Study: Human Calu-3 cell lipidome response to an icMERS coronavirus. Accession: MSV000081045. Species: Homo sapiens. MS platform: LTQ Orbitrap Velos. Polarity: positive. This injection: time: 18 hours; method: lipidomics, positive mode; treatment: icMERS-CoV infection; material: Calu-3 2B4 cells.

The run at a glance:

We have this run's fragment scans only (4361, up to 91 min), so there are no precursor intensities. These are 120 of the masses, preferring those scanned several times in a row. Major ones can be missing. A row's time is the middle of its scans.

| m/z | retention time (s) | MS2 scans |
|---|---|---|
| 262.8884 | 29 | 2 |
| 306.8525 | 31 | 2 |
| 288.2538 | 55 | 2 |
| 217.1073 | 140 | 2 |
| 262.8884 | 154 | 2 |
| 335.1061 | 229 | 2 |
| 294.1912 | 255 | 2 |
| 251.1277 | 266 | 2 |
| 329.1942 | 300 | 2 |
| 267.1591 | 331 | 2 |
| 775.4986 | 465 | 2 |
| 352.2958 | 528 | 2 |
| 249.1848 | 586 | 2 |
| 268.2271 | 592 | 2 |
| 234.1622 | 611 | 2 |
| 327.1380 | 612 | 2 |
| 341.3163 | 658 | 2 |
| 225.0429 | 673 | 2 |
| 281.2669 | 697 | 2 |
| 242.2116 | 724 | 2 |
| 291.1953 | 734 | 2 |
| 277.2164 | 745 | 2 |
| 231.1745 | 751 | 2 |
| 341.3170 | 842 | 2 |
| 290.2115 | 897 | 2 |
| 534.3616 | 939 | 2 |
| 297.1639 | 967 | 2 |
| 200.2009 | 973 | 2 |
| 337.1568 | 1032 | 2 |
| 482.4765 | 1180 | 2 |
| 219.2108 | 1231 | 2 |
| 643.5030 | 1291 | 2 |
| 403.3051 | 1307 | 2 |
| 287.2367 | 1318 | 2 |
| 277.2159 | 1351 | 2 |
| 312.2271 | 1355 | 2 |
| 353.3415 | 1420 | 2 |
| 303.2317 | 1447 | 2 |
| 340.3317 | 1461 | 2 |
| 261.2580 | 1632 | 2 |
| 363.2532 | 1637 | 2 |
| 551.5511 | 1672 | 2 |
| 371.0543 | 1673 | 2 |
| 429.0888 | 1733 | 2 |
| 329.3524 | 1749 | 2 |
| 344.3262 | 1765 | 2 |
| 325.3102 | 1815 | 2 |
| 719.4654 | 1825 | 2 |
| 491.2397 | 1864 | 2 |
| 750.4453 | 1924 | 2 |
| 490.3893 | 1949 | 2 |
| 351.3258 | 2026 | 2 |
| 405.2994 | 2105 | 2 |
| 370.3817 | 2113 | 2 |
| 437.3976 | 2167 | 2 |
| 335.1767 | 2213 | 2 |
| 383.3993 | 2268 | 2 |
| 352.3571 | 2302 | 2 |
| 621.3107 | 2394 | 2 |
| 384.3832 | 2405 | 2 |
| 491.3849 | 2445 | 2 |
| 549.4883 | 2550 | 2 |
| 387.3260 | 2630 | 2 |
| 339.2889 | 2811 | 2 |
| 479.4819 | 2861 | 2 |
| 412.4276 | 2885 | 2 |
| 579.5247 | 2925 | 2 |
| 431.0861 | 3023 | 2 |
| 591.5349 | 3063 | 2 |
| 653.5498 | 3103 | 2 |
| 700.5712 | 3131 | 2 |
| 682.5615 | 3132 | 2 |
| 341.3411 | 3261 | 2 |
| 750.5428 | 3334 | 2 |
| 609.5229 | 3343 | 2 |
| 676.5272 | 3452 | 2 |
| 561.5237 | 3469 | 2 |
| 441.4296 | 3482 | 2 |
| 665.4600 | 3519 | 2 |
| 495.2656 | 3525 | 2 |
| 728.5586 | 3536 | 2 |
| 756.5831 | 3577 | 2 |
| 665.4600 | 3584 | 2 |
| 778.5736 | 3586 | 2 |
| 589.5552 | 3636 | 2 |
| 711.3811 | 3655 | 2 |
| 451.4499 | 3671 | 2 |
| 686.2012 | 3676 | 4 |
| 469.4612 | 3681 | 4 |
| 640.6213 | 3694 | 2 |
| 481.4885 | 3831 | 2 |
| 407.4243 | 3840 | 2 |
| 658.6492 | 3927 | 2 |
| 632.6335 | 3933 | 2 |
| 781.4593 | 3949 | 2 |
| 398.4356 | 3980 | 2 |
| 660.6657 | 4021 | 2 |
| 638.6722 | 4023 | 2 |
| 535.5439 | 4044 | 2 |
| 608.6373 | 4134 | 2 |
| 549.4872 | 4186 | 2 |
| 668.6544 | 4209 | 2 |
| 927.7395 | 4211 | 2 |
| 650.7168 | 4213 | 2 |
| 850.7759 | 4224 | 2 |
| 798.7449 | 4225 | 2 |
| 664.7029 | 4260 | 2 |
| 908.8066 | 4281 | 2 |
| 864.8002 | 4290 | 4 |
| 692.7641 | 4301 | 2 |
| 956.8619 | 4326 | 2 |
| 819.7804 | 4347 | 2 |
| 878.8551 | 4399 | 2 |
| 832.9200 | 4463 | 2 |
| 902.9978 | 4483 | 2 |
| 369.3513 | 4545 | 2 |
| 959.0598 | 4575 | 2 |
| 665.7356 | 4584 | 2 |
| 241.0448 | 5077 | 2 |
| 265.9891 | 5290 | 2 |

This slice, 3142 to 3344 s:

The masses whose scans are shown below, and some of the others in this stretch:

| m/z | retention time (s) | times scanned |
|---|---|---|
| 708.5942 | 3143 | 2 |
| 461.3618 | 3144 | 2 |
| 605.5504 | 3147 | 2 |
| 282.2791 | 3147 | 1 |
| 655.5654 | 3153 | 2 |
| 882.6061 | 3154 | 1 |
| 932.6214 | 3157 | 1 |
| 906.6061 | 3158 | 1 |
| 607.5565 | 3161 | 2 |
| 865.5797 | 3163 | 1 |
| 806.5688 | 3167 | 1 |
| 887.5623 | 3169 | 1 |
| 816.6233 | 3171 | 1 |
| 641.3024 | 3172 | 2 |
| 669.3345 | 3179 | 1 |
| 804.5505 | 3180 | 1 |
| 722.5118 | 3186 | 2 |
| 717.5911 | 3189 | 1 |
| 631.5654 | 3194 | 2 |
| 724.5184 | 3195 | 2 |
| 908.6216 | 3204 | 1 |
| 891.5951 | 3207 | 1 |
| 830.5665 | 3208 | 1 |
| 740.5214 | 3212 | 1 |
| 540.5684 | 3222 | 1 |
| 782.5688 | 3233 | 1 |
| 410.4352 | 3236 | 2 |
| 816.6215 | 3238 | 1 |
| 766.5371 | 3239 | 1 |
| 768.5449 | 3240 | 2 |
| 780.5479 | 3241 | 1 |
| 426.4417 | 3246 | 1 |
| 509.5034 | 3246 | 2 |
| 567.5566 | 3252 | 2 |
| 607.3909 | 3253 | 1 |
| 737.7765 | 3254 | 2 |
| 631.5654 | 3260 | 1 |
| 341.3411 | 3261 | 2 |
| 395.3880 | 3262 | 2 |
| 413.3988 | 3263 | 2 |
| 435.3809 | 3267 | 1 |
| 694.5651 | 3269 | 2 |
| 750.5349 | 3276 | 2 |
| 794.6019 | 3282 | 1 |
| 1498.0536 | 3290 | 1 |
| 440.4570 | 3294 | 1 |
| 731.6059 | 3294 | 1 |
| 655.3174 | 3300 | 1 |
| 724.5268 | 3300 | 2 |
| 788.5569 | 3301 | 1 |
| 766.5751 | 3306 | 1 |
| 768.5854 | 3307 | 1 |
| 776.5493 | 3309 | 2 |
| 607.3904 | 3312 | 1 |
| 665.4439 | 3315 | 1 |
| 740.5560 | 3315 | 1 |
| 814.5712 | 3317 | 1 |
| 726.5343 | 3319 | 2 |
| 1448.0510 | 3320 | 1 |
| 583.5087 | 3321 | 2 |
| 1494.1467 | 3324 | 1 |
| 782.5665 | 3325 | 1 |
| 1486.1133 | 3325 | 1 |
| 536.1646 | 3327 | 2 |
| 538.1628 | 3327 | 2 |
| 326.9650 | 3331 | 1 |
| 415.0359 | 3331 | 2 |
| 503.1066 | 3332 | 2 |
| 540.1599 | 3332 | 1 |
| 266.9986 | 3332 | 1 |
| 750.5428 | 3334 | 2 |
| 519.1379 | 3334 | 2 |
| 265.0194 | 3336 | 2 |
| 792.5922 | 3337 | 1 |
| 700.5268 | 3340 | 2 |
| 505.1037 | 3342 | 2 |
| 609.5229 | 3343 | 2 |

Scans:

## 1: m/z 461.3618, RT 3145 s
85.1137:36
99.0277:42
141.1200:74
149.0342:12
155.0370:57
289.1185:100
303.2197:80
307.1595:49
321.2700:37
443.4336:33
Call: Tentative composition C29H49O4+. This scan alone may not settle the call. Some main peaks are unassigned, so the spectrum may be mixed.

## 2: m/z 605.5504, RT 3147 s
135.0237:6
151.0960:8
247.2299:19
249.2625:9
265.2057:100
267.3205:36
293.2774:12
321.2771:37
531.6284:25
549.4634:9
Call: Composition C39H73O4+; not identified further. This scan alone may not settle the call.

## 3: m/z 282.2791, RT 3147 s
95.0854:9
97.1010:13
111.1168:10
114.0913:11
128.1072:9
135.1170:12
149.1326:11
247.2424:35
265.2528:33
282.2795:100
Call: A weak lead: FA 18:1 amide, C18H35NO, [M+H]+. (p = 0.61).
Assigned peaks: 95.0854 C7H11+ | 97.1010 C7H13+ | 111.1168 C8H15+ | 114.0913 C6H12NO+ | 128.1072 C7H14NO+ | 135.1170 C10H15+ | 149.1326 C11H17+ | 247.2424 C18H31+ | 265.2528 C18H33O+ | 282.2795 C18H36NO+ (precursor)

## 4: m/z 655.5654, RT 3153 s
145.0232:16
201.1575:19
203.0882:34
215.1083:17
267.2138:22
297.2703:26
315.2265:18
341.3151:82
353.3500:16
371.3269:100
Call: Composition C43H75O4+; not identified further. This scan alone may not settle the call. Some main peaks are unassigned, so the spectrum may be mixed.

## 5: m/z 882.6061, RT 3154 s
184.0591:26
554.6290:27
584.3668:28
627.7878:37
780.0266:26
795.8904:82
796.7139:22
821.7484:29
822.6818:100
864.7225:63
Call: Tentative composition C45H89NO13P+. Some main peaks are unassigned, so the spectrum may be mixed.

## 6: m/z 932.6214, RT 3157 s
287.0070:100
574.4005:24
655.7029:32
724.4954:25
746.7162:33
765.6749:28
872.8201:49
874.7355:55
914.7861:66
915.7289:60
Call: Tentative composition C49H91NO13P+. This scan alone may not settle the call. Some main peaks are unassigned, so the spectrum may be mixed.

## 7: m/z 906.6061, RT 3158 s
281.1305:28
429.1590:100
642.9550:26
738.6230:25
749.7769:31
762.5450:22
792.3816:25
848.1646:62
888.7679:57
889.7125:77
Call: Tentative composition C47H89NO13P+.

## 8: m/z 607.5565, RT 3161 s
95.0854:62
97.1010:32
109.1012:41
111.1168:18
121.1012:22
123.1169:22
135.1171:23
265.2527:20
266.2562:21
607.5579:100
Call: Tentative composition C39H73O4+.

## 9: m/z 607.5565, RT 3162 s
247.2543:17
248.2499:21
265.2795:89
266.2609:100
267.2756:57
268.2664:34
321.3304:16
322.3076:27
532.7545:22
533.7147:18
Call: Tentative composition C39H73O4+. What was isolated is the M+2 isotope of that ion.

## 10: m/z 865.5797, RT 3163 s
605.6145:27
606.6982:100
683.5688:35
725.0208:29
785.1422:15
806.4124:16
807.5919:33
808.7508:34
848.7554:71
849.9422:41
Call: Tentative composition C45H86O13P+. This ion alone may not settle the call. Some main peaks are unassigned, so the spectrum may be mixed.

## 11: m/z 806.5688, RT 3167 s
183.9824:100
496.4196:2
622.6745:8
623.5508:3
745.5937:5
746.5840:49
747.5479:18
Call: Tentative composition C46H81NO8P+. This scan alone may not settle the call. Some main peaks are unassigned, so the spectrum may be mixed.

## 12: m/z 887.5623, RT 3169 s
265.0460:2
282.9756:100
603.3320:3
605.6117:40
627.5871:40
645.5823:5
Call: Tentative composition C45H85NaO13P+. This scan alone may not settle the call.

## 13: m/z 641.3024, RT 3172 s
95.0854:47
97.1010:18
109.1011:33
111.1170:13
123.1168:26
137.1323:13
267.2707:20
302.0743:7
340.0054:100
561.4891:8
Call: Fragments with one fitting formula: 137.1323 C10H17+, 123.1168 C9H15+, 111.1170 C8H15+, 109.1011 C8H13+, 97.1010 C7H13+, 95.0854 C7H11+.

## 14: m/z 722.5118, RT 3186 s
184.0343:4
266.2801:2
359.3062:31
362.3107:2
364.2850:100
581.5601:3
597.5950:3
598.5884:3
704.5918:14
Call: Composition C41H73NO7P+; not identified further. (p = 0.98). Likely class: Glycerophospholipids. This scan alone may not settle the call.
Assigned peaks: 364.2850 C22H38NO3+

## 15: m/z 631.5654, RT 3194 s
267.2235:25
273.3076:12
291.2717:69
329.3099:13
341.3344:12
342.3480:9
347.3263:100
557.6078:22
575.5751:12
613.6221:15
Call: Tentative composition C41H75O4+. Some main peaks are unassigned, so the spectrum may be mixed.

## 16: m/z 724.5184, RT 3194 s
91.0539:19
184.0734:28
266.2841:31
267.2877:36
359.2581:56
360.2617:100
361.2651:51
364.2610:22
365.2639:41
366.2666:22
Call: Tentative composition C41H73NO7P+. What was isolated is the M+2 isotope of that ion. (p = 0.84)

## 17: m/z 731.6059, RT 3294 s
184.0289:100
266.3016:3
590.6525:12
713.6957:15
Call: Tentative composition C41H84N2O6P+. This scan alone may not settle the call. (p = 0.90).
Assigned peaks: 184.0289 C8H9O3P+•

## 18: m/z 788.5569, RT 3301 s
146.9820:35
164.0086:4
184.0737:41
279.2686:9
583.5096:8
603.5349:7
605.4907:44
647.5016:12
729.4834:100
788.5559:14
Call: Probably PC O-36:5, C44H80NO7P, as [M+Na]+. (p = 0.90).
Assigned peaks: 146.9820 C2H5NaO4P+ | 164.0086 C2H8NNaO4P+ | 279.2686 C19H35O+ | 583.5096 C39H67O3+ | 729.4834 C41H71NaO7P+ | 788.5559 C44H80NNaO7P+ (precursor)

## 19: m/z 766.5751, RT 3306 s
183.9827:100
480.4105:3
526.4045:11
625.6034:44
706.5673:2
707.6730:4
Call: Tentative composition C44H81NO7P+. Some main peaks are unassigned, so the spectrum may be mixed.

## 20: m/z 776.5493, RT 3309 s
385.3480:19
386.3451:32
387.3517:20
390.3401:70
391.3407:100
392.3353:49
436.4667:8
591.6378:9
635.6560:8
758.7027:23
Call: Tentative composition C45H77NO7P+. What was isolated is the M+2 isotope of that ion.

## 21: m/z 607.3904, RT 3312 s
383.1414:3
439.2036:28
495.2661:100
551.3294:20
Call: Ion C38H56O4P+, likely [M+H]+ of C38H55O4P; structure open. (p = 0.88). Likely class: Organic phosphoric acids and derivatives.
Assigned peaks: 439.2036 C26H32O4P+ | 495.2661 C30H40O4P+ | 551.3294 C34H48O4P+
Structure candidates for C38H55O4P [M+H]+, most likely first: CC(C)(C)c1ccc(OP(=O)(Oc2ccc(C(C)(C)C)cc2C(C)(C)C)Oc2ccc(C(C)(C)C)cc2C(C)(C)C)cc1 (in silico): 16% | (2-tert-butylphenyl) bis(2,4-ditert-butylphenyl) phosphate, CC(C)(C)c1ccc(OP(=O)(Oc2ccccc2C(C)(C)C)Oc2ccc(C(C)(C)C)cc2C(C)(C)C)c(C(C)(C)C)c1: 4% | none of these: 80%

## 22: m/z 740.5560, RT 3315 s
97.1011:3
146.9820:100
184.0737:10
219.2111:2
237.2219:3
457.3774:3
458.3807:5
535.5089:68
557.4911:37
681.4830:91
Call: A weak lead: PC O-32:1, C40H80NO7P, [M+Na]+. (p = 0.55).
Assigned peaks: 146.9820 C2H5NaO4P+ | 535.5089 C35H67O3+ | 681.4830 C37H71NaO7P+

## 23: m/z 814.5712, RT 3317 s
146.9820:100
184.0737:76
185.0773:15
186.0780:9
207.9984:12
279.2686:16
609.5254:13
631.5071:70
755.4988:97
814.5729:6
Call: Probably PC O-38:6, C46H82NO7P, as [M+Na]+. (p = 0.77).
Assigned peaks: 146.9820 C2H5NaO4P+ | 207.9984 C3H8NNaO6P+ | 279.2686 C19H35O+ | 609.5254 C41H69O3+ | 755.4988 C43H73NaO7P+ | 814.5729 C46H82NNaO7P+ (precursor)

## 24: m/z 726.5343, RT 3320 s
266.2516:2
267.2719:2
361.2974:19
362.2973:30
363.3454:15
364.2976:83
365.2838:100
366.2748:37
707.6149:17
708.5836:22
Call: Tentative composition C41H75NO7P+. What was isolated is the M+2 isotope of that ion. (p = 0.61)

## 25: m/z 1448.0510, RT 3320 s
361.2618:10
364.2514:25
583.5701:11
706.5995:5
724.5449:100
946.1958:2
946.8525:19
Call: Composition C82H149N2O14P2+; not identified further. This ion alone may not settle the call. Some main peaks are unassigned, so the spectrum may be mixed.

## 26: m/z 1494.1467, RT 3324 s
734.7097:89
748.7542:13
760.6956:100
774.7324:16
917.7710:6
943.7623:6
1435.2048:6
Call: Tentative composition C80H164N2NaO16P2+. This ion alone may not settle the call. Some main peaks are unassigned, so the spectrum may be mixed.

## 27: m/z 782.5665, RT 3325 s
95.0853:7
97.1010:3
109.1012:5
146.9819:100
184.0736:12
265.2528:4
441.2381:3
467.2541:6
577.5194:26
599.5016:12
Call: Probably PC 34:1, C42H82NO8P, as [M+Na]+. (p = 0.89).
Assigned peaks: 95.0853 C7H11+ | 109.1012 C8H13+ | 146.9819 C2H5NaO4P+ | 467.2541 C23H41NaO6P+

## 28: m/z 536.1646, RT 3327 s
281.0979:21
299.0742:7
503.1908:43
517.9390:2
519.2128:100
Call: Reads as siloxane background ion. This scan alone may not settle the call. (p = 0.93)

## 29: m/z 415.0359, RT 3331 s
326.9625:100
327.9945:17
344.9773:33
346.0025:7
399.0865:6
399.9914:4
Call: Reads as inorganic or metal-containing ion. This scan alone may not settle the call. (p = 0.78)

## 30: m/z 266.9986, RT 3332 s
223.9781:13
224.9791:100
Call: Reads as inorganic or metal-containing ion. This scan alone may not settle the call. (p = 0.78)

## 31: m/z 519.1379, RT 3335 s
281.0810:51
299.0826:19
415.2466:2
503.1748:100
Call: Reads as siloxane background ion. This scan alone may not settle the call. (p = 0.93)

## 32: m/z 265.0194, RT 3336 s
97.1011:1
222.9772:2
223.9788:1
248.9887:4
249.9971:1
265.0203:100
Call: Reads as inorganic or metal-containing ion. (p = 0.80)

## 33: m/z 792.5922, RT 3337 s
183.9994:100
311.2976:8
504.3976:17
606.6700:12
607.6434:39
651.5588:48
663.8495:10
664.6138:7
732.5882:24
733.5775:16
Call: Tentative composition C46H83NO7P+. This scan alone may not settle the call.

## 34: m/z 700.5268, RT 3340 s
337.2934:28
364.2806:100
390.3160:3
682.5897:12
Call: Composition C39H75NO7P+; not identified further. This scan alone may not settle the call.

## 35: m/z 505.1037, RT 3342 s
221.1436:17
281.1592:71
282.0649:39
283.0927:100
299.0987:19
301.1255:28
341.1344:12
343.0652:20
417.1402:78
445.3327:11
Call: Reads as siloxane background ion. This scan alone may not settle the call. (p = 0.93)

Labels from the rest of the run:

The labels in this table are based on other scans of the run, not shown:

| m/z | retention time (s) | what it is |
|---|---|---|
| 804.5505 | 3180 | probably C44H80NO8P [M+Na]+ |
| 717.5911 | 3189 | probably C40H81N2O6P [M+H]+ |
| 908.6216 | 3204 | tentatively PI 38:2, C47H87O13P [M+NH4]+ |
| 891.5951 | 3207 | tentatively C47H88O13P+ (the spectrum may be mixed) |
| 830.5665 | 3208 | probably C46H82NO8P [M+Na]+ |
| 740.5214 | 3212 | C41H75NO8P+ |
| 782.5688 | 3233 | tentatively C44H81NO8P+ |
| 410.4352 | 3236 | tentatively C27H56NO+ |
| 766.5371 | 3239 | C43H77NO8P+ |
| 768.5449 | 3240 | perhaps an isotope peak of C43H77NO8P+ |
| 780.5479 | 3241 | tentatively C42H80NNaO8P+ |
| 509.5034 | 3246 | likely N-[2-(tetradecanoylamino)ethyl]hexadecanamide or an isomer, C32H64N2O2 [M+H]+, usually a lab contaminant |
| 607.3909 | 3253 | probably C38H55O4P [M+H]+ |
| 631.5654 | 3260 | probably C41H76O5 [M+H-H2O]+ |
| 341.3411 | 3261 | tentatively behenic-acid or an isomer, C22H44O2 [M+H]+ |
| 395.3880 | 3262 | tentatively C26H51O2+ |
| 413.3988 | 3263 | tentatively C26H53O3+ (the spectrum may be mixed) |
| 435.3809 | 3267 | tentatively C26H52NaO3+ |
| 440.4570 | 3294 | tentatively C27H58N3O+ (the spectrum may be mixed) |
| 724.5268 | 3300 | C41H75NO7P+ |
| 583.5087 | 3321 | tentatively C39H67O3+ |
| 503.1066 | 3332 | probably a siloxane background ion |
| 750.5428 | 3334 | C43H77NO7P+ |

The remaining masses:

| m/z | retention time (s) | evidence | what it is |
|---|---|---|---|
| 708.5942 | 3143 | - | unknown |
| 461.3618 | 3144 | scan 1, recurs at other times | tentatively C29H49O4+ (the spectrum may be mixed) (perhaps background, or a peak's tail) |
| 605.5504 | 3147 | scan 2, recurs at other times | probably C39H73O4+ (perhaps background, or a peak's tail) |
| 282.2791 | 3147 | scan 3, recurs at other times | tentatively FA 18:1 amide, C18H35NO [M+H]+, usually a lab contaminant (perhaps background, or a peak's tail) |
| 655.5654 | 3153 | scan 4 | probably C43H75O4+ (the spectrum may be mixed) |
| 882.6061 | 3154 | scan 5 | tentatively C45H89NO13P+ (the spectrum may be mixed) |
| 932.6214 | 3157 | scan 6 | tentatively C49H91NO13P+ (the spectrum may be mixed) |
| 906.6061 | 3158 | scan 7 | tentatively C47H89NO13P+ |
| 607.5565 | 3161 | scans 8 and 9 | perhaps an isotope peak of C39H73O4+ |
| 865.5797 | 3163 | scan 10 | tentatively C45H86O13P+ (the spectrum may be mixed) |
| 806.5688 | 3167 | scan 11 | tentatively C46H81NO8P+ (the spectrum may be mixed) |
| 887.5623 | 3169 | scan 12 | tentatively C45H85NaO13P+ |
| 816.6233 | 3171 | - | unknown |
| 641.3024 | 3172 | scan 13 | unknown |
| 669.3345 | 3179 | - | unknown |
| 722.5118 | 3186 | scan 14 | probably C41H73NO7P+ |
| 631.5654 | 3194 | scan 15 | tentatively C41H75O4+ (the spectrum may be mixed) |
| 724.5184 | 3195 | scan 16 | perhaps an isotope peak of C41H73NO7P+ |
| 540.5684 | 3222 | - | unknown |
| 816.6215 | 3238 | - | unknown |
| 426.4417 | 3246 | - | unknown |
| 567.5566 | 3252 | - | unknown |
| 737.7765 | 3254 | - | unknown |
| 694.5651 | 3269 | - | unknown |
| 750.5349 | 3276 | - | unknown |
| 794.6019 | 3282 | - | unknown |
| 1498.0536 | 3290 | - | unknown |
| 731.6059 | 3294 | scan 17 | tentatively C41H84N2O6P+ |
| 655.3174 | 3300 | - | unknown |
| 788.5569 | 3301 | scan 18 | likely PC O-36:5, C44H80NO7P [M+Na]+ |
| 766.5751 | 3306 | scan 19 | tentatively C44H81NO7P+ (the spectrum may be mixed) |
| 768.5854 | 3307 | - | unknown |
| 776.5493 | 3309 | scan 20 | perhaps an isotope peak of C45H77NO7P+ |
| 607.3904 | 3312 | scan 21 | probably C38H55O4P [M+H]+ |
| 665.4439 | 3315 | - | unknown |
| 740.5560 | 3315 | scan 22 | tentatively PC O-32:1, C40H80NO7P [M+Na]+ |
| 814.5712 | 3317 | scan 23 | likely PC O-38:6, C46H82NO7P [M+Na]+ |
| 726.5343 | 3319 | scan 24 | perhaps an isotope peak of C41H75NO7P+ |
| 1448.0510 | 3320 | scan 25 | probably C82H149N2O14P2+ (the spectrum may be mixed) |
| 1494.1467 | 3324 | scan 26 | tentatively C80H164N2NaO16P2+ (the spectrum may be mixed) |
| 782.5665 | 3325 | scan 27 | likely PC 34:1, C42H82NO8P [M+Na]+ |
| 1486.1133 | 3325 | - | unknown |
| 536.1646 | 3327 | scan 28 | probably a siloxane background ion |
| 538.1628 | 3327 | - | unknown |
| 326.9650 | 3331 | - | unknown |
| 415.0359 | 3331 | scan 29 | probably an inorganic or metal-containing ion |
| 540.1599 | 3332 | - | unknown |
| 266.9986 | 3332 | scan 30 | probably an inorganic or metal-containing ion |
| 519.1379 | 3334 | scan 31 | probably a siloxane background ion |
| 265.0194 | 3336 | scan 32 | probably an inorganic or metal-containing ion |
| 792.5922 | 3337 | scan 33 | tentatively C46H83NO7P+ |
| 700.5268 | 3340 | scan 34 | probably C39H75NO7P+ |
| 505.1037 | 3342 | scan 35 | probably a siloxane background ion |
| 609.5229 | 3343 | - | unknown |